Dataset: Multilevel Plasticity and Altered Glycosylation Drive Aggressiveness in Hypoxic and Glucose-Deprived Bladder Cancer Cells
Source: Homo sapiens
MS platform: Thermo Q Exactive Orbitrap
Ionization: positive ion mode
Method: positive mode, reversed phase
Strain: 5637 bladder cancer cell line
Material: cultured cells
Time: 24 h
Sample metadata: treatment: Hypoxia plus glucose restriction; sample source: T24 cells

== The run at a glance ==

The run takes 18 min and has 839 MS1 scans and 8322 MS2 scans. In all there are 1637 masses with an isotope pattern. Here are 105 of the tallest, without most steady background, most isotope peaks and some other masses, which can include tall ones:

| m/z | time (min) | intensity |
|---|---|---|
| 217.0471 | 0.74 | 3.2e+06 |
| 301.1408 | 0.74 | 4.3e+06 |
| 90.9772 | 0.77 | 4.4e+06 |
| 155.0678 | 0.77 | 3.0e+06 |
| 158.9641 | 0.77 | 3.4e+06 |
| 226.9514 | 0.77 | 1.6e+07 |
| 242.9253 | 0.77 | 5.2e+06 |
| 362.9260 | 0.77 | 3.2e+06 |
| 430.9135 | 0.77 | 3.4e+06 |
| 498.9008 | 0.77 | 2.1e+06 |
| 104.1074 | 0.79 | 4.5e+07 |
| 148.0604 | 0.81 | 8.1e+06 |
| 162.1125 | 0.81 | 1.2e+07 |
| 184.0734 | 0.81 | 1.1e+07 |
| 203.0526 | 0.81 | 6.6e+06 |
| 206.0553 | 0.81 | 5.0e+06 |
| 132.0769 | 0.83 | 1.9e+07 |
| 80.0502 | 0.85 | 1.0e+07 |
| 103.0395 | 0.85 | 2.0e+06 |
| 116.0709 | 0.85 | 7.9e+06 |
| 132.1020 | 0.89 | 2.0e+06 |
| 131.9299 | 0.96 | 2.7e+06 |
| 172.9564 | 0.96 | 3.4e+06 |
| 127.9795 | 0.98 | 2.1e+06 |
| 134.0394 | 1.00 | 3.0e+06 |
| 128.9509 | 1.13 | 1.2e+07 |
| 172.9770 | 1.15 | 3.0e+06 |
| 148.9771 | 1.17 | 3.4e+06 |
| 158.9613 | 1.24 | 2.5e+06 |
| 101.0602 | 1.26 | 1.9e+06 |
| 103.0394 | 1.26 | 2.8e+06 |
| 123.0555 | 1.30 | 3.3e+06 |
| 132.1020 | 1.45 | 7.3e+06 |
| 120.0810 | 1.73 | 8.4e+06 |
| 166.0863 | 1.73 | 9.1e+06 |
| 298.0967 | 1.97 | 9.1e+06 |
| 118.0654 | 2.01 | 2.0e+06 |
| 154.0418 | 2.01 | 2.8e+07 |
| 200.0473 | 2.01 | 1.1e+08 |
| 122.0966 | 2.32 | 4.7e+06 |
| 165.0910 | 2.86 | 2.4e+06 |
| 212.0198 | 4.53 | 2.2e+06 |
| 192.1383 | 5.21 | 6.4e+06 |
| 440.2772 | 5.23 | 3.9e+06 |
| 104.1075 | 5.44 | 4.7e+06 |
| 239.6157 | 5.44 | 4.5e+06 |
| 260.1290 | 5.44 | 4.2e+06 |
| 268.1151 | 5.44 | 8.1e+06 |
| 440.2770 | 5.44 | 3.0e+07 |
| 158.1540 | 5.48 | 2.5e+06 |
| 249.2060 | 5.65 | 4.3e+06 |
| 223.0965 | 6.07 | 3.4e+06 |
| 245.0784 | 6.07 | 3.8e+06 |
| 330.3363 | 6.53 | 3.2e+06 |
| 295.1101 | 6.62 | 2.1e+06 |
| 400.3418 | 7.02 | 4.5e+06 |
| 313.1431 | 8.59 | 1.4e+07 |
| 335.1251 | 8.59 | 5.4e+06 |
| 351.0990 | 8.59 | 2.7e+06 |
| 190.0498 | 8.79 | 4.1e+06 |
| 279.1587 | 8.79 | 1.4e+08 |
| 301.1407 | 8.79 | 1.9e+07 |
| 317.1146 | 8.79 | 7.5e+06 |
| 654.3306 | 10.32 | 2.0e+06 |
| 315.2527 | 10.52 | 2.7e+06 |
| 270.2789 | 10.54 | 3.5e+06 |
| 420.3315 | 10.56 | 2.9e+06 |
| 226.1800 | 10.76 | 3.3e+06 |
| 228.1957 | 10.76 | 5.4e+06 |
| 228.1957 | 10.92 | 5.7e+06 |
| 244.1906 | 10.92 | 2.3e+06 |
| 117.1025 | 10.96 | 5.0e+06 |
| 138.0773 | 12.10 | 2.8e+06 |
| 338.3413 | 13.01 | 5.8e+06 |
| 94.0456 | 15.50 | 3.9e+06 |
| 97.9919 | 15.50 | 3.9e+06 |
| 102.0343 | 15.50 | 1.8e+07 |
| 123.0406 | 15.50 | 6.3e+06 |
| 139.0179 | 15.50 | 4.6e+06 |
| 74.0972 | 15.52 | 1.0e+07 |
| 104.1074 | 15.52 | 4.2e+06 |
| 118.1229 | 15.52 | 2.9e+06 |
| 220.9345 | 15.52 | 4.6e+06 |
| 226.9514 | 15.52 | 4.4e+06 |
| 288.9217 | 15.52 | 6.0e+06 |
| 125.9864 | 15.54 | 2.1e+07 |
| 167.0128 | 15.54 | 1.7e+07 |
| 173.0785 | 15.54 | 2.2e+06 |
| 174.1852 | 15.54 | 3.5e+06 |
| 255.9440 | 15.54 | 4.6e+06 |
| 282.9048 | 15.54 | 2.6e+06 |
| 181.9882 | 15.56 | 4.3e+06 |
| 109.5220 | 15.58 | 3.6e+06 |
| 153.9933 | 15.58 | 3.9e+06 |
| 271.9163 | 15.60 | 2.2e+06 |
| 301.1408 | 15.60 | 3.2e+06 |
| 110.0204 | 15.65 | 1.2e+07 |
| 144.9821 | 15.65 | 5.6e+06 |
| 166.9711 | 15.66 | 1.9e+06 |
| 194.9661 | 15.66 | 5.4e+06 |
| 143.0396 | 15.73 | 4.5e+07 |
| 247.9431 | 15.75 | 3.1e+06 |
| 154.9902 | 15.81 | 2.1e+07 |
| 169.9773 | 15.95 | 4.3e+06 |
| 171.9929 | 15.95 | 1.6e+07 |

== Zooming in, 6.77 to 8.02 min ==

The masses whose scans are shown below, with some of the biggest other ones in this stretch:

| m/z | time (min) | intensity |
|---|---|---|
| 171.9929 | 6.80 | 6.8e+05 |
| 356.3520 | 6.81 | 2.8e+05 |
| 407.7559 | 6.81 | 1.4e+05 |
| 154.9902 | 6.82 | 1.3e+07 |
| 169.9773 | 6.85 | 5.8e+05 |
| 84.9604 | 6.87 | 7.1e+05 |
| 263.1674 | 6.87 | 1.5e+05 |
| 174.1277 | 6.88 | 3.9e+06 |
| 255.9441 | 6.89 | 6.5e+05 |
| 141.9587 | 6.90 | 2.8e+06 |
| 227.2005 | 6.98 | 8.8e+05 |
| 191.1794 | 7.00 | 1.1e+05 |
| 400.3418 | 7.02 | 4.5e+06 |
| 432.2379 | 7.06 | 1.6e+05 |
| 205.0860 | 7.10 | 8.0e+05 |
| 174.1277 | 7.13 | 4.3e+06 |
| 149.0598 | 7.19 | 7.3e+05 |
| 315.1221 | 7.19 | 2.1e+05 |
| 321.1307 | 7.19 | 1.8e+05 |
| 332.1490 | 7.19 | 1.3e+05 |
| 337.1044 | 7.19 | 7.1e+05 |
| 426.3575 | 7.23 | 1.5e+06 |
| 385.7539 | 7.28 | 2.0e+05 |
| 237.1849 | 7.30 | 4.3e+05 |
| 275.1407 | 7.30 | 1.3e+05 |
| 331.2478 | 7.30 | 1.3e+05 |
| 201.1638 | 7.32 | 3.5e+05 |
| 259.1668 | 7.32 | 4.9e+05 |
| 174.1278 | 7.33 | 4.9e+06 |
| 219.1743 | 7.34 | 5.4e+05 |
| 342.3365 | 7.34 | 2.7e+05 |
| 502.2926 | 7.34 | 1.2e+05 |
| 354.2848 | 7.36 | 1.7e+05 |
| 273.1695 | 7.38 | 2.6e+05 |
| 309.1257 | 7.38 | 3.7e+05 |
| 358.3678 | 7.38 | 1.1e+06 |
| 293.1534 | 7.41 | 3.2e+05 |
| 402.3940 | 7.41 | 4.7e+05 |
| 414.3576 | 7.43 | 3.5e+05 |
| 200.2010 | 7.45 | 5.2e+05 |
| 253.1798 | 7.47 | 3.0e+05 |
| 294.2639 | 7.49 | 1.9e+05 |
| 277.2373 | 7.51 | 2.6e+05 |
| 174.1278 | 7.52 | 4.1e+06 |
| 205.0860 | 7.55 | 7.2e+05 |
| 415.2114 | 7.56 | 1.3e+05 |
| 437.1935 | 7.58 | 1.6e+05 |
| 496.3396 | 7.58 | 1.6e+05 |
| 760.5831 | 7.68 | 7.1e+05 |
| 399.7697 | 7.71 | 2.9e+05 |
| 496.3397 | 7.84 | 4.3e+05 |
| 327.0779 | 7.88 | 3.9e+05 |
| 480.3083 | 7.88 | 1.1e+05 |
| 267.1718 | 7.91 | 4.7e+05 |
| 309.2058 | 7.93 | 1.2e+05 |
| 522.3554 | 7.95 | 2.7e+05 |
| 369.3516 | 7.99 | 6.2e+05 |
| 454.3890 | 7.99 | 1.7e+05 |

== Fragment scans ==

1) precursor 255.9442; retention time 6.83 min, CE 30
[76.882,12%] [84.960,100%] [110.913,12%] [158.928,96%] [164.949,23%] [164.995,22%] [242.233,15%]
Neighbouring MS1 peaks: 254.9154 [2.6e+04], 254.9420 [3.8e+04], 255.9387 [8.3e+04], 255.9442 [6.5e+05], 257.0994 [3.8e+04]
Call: Reads as inorganic or metal-containing ion. This scan alone may not settle the call.

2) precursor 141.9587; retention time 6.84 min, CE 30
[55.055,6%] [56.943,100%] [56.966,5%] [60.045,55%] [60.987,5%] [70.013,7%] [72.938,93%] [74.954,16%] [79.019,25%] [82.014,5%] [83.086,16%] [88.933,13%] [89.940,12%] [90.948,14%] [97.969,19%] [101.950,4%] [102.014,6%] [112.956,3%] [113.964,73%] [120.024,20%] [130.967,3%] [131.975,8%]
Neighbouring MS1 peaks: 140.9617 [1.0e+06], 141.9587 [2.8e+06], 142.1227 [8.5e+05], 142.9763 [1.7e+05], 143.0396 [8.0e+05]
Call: Reads as inorganic or metal-containing ion.

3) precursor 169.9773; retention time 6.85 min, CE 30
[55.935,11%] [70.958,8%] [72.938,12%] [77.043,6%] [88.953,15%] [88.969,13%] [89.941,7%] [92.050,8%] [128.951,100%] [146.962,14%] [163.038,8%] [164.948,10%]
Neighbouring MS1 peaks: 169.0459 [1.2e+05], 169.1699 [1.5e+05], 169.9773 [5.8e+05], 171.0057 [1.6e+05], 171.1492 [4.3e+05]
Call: Reads as inorganic or metal-containing ion.

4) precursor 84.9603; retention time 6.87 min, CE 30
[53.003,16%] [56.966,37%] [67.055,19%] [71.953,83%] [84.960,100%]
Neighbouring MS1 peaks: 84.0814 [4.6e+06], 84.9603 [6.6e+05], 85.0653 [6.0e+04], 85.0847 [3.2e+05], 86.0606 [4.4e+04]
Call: Reads as inorganic or metal-containing ion.

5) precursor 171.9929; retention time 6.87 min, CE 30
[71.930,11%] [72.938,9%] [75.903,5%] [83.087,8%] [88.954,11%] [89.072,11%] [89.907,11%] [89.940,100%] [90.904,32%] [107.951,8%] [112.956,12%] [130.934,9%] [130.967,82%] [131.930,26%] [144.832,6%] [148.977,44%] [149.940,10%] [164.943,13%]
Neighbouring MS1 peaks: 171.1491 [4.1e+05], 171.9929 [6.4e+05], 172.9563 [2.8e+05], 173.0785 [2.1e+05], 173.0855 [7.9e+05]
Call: Reads as inorganic or metal-containing ion.

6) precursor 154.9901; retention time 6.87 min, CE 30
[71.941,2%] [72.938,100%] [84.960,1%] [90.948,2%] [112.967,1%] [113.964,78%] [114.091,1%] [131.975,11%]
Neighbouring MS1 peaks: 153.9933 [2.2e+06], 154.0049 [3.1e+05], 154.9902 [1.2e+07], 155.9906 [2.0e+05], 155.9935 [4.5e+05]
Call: Reads as inorganic or metal-containing ion.

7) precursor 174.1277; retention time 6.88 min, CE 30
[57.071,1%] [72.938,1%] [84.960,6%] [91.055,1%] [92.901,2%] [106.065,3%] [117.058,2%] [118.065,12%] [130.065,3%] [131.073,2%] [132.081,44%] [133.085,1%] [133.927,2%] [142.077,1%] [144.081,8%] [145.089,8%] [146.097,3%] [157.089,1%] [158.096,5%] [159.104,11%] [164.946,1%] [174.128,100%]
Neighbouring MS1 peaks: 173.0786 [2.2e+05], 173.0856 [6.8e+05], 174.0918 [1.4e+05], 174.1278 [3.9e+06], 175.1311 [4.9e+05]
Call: [M+H]+ of C12H15N, probably 2,2,4-Trimethyl-1,2-dihydroquinoline, CC1=CC(C)(C)Nc2ccccc21. Class: Quinolines and derivatives.
Peaks:
- 106.065 C7H8N+ loss of C5H8
- 118.065 C8H8N+ loss of C4H8
- 130.065 C9H8N+ loss of C3H8
- 132.081 C9H10N+ loss of C3H6
- 144.081 C10H10N+ loss of C2H6
- 145.089 C10H11N+•
- 146.097 C10H12N+ loss of C2H4
- 158.096 C11H12N+ loss of CH4
- 159.104 C11H13N+•
- 174.128 C12H16N+ precursor
Possible structures for C12H15N [M+H]+ (probability):
- 2,2,4-Trimethyl-1,2-dihydroquinoline, CC1=CC(C)(C)Nc2ccccc21: 0.88
- none of these: 0.12

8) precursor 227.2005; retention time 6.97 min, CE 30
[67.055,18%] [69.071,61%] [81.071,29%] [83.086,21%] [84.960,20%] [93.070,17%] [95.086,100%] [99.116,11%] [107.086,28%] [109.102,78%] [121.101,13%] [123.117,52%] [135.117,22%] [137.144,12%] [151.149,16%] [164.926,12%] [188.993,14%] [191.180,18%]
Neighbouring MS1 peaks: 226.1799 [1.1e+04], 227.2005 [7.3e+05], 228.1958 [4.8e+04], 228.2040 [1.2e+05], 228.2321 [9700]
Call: Ion C14H27O2+, likely [M+H]+ of C14H26O2; structure open.
Peaks:
- 67.055 C5H7+
- 69.071 C5H9+
- 81.071 C6H9+
- 83.086 C6H11+
- 93.070 C7H9+
- 95.086 C7H11+
- 99.116 C7H15+
- 107.086 C8H11+
- 109.102 C8H13+
- 121.101 C9H13+
- 123.117 C9H15+
- 151.149 C11H19+ loss of C3H8O2
- 191.180 C14H23+ loss of 2 H2O
Possible structures for C14H26O2 [M+H]+ (probability):
- oxacyclopentadecan-8-one, O=C1CCCCCCCOCCCCCC1: 0.06
- 14-hydroxytetradec-9-en-2-one, CC(=O)CCCCCCC=CCCCCO: 0.05
- tetradeca-5,9-diene-1,14-diol, OCCCCC=CCCC=CCCCCO: 0.04
- none of these: 0.85

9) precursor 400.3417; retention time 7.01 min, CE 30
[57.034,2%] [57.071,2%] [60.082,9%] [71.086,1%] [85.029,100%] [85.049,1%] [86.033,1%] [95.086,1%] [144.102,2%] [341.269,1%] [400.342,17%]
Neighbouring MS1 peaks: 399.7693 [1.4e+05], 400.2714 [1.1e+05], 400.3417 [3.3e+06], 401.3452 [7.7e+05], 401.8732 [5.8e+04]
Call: Composition C23H46NO4+; not identified further. Class: Fatty Acyls.
Peaks:
- 60.082 C3H10N+
- 85.029 C4H5O2+
- 400.342 C23H46NO4+ precursor

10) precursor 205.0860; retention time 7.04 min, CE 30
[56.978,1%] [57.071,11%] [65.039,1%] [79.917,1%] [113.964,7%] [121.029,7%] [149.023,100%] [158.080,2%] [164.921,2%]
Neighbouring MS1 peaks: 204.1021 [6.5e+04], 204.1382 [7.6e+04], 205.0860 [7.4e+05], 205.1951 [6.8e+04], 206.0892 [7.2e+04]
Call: Composition C12H13O3+; not identified further. Class: Benzene and substituted derivatives.
Peaks:
- 57.071 C4H9+
- 121.029 C7H5O2+ loss of C5H8O
- 149.023 C8H5O3+ loss of C4H8

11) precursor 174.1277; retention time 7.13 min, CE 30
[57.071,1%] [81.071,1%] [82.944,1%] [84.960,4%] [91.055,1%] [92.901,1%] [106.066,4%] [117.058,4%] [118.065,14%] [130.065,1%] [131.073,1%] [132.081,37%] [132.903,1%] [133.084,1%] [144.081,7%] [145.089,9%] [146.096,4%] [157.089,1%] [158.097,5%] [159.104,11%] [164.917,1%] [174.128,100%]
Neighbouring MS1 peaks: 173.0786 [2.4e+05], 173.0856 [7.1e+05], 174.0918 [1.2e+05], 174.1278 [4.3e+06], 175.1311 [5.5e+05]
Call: 2,2,4-Trimethyl-1,2-dihydroquinoline, C12H15N, [M+H]+, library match (level 2). SMILES CC1=CC(C)(C)Nc2ccccc21. Belongs to Organoheterocyclic compounds / Quinolines and derivatives.
Peaks:
- 57.071 C4H9+
- 91.055 C7H7+ loss of C5H9N
- 106.066 C7H8N+ loss of C5H8
- 118.065 C8H8N+ loss of C4H8
- 130.065 C9H8N+ loss of C3H8
- 132.081 C9H10N+ loss of C3H6
- 144.081 C10H10N+ loss of C2H6
- 145.089 C10H11N+•
- 146.096 C10H12N+ loss of C2H4
- 158.097 C11H12N+ loss of CH4
- 159.104 C11H13N+•
- 174.128 C12H16N+ precursor

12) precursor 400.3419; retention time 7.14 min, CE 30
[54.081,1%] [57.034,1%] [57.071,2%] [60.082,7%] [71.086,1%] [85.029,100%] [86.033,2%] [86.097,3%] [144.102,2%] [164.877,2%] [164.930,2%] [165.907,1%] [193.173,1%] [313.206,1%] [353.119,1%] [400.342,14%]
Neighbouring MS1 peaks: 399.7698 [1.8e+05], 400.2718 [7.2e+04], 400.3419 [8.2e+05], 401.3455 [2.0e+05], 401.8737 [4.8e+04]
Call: Composition C23H46NO4+; not identified further. Class: Fatty Acyls.
Peaks:
- 60.082 C3H10N+
- 85.029 C4H5O2+
- 400.342 C23H46NO4+ precursor

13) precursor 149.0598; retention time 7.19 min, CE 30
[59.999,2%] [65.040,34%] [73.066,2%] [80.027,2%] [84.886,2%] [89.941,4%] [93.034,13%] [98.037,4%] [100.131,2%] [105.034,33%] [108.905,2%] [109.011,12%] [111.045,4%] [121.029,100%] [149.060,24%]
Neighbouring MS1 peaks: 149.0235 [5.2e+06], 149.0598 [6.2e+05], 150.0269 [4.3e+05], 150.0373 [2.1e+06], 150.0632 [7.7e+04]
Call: Composition C9H9O2+; not identified further.
Peaks:
- 65.040 C5H5+ loss of C4H4O2
- 93.034 C6H5O+ loss of C3H4O
- 105.034 C7H5O+ loss of C2H4O
- 121.029 C7H5O2+ loss of C2H4
- 149.060 C9H9O2+ precursor
Possible structures for C9H10O3 [M+H-H2O]+ (probability):
- Ethyl salicylate, CCOC(=O)c1ccccc1O: 0.36
- 2-Ethoxybenzoic acid, CCOc1ccccc1C(=O)O: 0.03
- none of these: 0.61

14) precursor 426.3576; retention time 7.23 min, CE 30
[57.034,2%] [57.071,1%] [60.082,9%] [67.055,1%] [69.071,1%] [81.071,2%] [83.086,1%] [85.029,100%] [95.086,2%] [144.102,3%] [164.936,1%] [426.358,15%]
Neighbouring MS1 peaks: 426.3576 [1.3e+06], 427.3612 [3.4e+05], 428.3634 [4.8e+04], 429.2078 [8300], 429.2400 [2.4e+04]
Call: Composition C25H48NO4+; not identified further. Class: Fatty Acyls.
Peaks:
- 60.082 C3H10N+
- 85.029 C4H5O2+
- 426.358 C25H48NO4+ precursor

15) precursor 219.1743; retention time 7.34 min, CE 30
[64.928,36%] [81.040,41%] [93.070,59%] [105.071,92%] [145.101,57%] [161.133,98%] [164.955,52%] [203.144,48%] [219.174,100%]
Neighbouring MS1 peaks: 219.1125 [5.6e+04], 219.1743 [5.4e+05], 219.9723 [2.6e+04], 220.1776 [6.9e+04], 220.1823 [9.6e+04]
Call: Composition C15H23O+; not identified further.
Peaks:
- 93.070 C7H9+
- 105.071 C8H9+
- 145.101 C11H13+ loss of C4H10O
- 161.133 C12H17+ loss of C3H6O
- 203.144 C14H19O+ loss of CH4
- 219.174 C15H23O+ precursor
Possible structures for C15H22O [M+H]+ (probability):
- 4-[2-methyl-5-(2-methylpropyl)phenyl]butan-2-one, CC(=O)CCc1cc(CC(C)C)ccc1C: 0.13
- CC(=O)CCC1C(C2=CCC=C2C)C1(C)C: 0.04
- CC1=CCC=C1C1C2CCC1(C)OC2(C)C: 0.03
- none of these: 0.80

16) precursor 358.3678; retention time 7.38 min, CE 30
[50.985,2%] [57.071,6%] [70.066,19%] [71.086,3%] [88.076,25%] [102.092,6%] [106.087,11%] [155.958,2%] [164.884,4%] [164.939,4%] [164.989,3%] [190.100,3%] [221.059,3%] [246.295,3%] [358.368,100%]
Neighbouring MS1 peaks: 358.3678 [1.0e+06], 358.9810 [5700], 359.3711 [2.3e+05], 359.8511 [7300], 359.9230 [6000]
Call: Composition C22H48NO2+; not identified further.
Peaks:
- 57.071 C4H9+
- 71.086 C5H11+
- 358.368 C22H48NO2+ precursor

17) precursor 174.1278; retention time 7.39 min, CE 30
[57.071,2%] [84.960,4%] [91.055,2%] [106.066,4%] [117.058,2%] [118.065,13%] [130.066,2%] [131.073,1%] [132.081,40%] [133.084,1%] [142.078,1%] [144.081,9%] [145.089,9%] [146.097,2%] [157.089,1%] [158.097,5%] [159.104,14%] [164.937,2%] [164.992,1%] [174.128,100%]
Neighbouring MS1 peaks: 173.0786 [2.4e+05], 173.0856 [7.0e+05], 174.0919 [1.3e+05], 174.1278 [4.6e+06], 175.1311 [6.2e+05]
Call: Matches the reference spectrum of 2,2,4-Trimethyl-1,2-dihydroquinoline. Formula C12H15N, ion [M+H]+, structure CC1=CC(C)(C)Nc2ccccc21. Class: Quinolines and derivatives.
Peaks:
- 57.071 C4H9+
- 91.055 C7H7+ loss of C5H9N
- 106.066 C7H8N+ loss of C5H8
- 118.065 C8H8N+ loss of C4H8
- 130.066 C9H8N+ loss of C3H8
- 132.081 C9H10N+ loss of C3H6
- 144.081 C10H10N+ loss of C2H6
- 145.089 C10H11N+•
- 146.097 C10H12N+ loss of C2H4
- 158.097 C11H12N+ loss of CH4
- 159.104 C11H13N+•
- 174.128 C12H16N+ precursor

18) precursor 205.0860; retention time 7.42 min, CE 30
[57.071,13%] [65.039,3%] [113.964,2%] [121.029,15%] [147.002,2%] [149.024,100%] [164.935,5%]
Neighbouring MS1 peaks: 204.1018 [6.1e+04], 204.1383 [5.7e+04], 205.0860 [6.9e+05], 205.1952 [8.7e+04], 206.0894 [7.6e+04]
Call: Composition C12H13O3+; not identified further. Class: Benzene and substituted derivatives.
Peaks:
- 57.071 C4H9+
- 121.029 C7H5O2+ loss of C5H8O
- 149.024 C8H5O3+ loss of C4H8

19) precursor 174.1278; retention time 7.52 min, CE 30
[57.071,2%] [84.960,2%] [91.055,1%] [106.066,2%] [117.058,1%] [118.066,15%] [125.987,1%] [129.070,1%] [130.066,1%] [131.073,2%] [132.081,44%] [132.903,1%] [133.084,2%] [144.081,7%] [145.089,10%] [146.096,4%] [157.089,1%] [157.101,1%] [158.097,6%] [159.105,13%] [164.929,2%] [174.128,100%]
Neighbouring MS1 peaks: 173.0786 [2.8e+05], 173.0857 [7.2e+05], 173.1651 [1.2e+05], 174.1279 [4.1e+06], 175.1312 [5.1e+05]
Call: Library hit: 2,2,4-Trimethyl-1,2-dihydroquinoline; C12H15N; [M+H]+; CC1=CC(C)(C)Nc2ccccc21. Belongs to Organoheterocyclic compounds / Quinolines and derivatives.
Peaks:
- 118.066 C8H8N+ loss of C4H8
- 132.081 C9H10N+ loss of C3H6
- 144.081 C10H10N+ loss of C2H6
- 145.089 C10H11N+•
- 158.097 C11H12N+ loss of CH4
- 159.105 C11H13N+•
- 174.128 C12H16N+ precursor

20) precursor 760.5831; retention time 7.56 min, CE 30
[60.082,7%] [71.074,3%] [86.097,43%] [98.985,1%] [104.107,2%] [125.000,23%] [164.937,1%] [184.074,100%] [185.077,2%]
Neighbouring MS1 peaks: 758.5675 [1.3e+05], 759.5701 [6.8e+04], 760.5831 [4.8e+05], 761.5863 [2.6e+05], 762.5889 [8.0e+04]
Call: Lipid: PC 34:1 (C42H82NO8P, [M+H]+).
Peaks:
- 60.082 C3H10N+
- 86.097 C5H12N+
- 125.000 C2H6O4P+
- 184.074 C5H15NO4P+

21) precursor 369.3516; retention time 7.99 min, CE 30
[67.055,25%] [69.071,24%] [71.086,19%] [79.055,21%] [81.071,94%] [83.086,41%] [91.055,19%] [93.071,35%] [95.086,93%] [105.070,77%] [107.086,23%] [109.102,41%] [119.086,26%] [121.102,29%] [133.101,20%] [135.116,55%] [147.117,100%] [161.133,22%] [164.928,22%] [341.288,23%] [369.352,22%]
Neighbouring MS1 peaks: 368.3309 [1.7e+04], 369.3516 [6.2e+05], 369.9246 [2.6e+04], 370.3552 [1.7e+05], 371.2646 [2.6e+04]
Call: Composition C27H45+; not identified further. Class: Steroids and steroid derivatives.
Peaks:
- 67.055 C5H7+
- 69.071 C5H9+
- 71.086 C5H11+
- 79.055 C6H7+
- 81.071 C6H9+
- 83.086 C6H11+
- 91.055 C7H7+
- 93.071 C7H9+
- 95.086 C7H11+
- 105.070 C8H9+
- 107.086 C8H11+
- 109.102 C8H13+
- 119.086 C9H11+
- 121.102 C9H13+
- 133.101 C10H13+
- 147.117 C11H15+
- 161.133 C12H17+
- 369.352 C27H45+ precursor

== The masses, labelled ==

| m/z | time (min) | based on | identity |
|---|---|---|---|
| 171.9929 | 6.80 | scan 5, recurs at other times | probably an inorganic or metal-containing ion (perhaps background, or a peak's tail) |
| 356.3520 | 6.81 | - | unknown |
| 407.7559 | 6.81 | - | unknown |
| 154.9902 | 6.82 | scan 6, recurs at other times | probably an inorganic or metal-containing ion (perhaps background, or a peak's tail) |
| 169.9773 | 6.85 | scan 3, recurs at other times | probably an inorganic or metal-containing ion (perhaps background, or a peak's tail) |
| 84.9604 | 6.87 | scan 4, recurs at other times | probably an inorganic or metal-containing ion (perhaps background, or a peak's tail) |
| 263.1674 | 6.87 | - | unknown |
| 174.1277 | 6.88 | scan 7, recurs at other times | likely 2,2,4-Trimethyl-1,2-dihydroquinoline, C12H15N [M+H]+, usually a lab contaminant (perhaps background, or a peak's tail) |
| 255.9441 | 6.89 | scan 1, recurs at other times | probably an inorganic or metal-containing ion (perhaps background, or a peak's tail) |
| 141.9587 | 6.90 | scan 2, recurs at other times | probably an inorganic or metal-containing ion (perhaps background, or a peak's tail) |
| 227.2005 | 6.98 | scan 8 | probably C14H26O2 [M+H]+ |
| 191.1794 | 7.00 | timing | probably [M+H-2H2O]+ of the molecule that gives 227.2005 (C14H26O2) |
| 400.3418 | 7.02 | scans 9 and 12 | C23H46NO4+ |
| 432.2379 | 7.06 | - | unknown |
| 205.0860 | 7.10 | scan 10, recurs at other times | C12H13O3+ (perhaps background, or a peak's tail) |
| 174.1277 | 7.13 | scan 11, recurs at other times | putatively 2,2,4-Trimethyl-1,2-dihydroquinoline, C12H15N [M+H]+, usually a lab contaminant (perhaps background, or a peak's tail) |
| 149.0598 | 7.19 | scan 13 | C9H9O2+ |
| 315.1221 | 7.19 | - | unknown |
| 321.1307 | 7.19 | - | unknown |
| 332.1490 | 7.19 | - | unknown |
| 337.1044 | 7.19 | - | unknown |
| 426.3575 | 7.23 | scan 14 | C25H48NO4+ |
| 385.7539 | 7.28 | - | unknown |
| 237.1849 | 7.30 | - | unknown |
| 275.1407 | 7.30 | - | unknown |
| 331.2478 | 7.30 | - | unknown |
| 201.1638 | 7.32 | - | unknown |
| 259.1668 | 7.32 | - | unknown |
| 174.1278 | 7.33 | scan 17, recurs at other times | putatively 2,2,4-Trimethyl-1,2-dihydroquinoline, C12H15N [M+H]+, usually a lab contaminant (perhaps background, or a peak's tail) |
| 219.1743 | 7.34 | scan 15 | C15H23O+ |
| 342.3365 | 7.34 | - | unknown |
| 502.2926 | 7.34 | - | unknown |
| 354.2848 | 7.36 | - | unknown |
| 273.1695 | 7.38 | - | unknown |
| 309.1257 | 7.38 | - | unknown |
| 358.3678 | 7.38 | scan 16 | C22H48NO2+ |
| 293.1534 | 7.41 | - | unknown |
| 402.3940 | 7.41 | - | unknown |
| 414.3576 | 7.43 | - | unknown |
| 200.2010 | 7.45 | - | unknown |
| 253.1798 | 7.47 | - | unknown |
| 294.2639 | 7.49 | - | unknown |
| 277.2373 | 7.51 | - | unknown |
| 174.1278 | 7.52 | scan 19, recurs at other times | putatively 2,2,4-Trimethyl-1,2-dihydroquinoline, C12H15N [M+H]+, usually a lab contaminant (perhaps background, or a peak's tail) |
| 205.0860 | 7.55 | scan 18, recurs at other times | C12H13O3+ (perhaps background, or a peak's tail) |
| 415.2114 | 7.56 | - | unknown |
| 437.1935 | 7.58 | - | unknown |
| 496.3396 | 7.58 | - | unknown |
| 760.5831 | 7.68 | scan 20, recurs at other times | PC 34:1, C42H82NO8P [M+H]+ (perhaps background, or a peak's tail) |
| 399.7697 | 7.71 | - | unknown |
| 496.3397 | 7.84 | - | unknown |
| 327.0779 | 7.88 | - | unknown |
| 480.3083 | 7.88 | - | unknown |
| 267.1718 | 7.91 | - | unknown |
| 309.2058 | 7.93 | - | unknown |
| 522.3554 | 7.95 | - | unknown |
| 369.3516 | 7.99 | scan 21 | C27H45+ |
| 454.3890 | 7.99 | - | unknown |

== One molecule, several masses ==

- At 6.98 min, 2 masses probably come from one molecule, C14H26O2: 227.2005 [M+H]+ and 191.1794 [M+H-2H2O]+.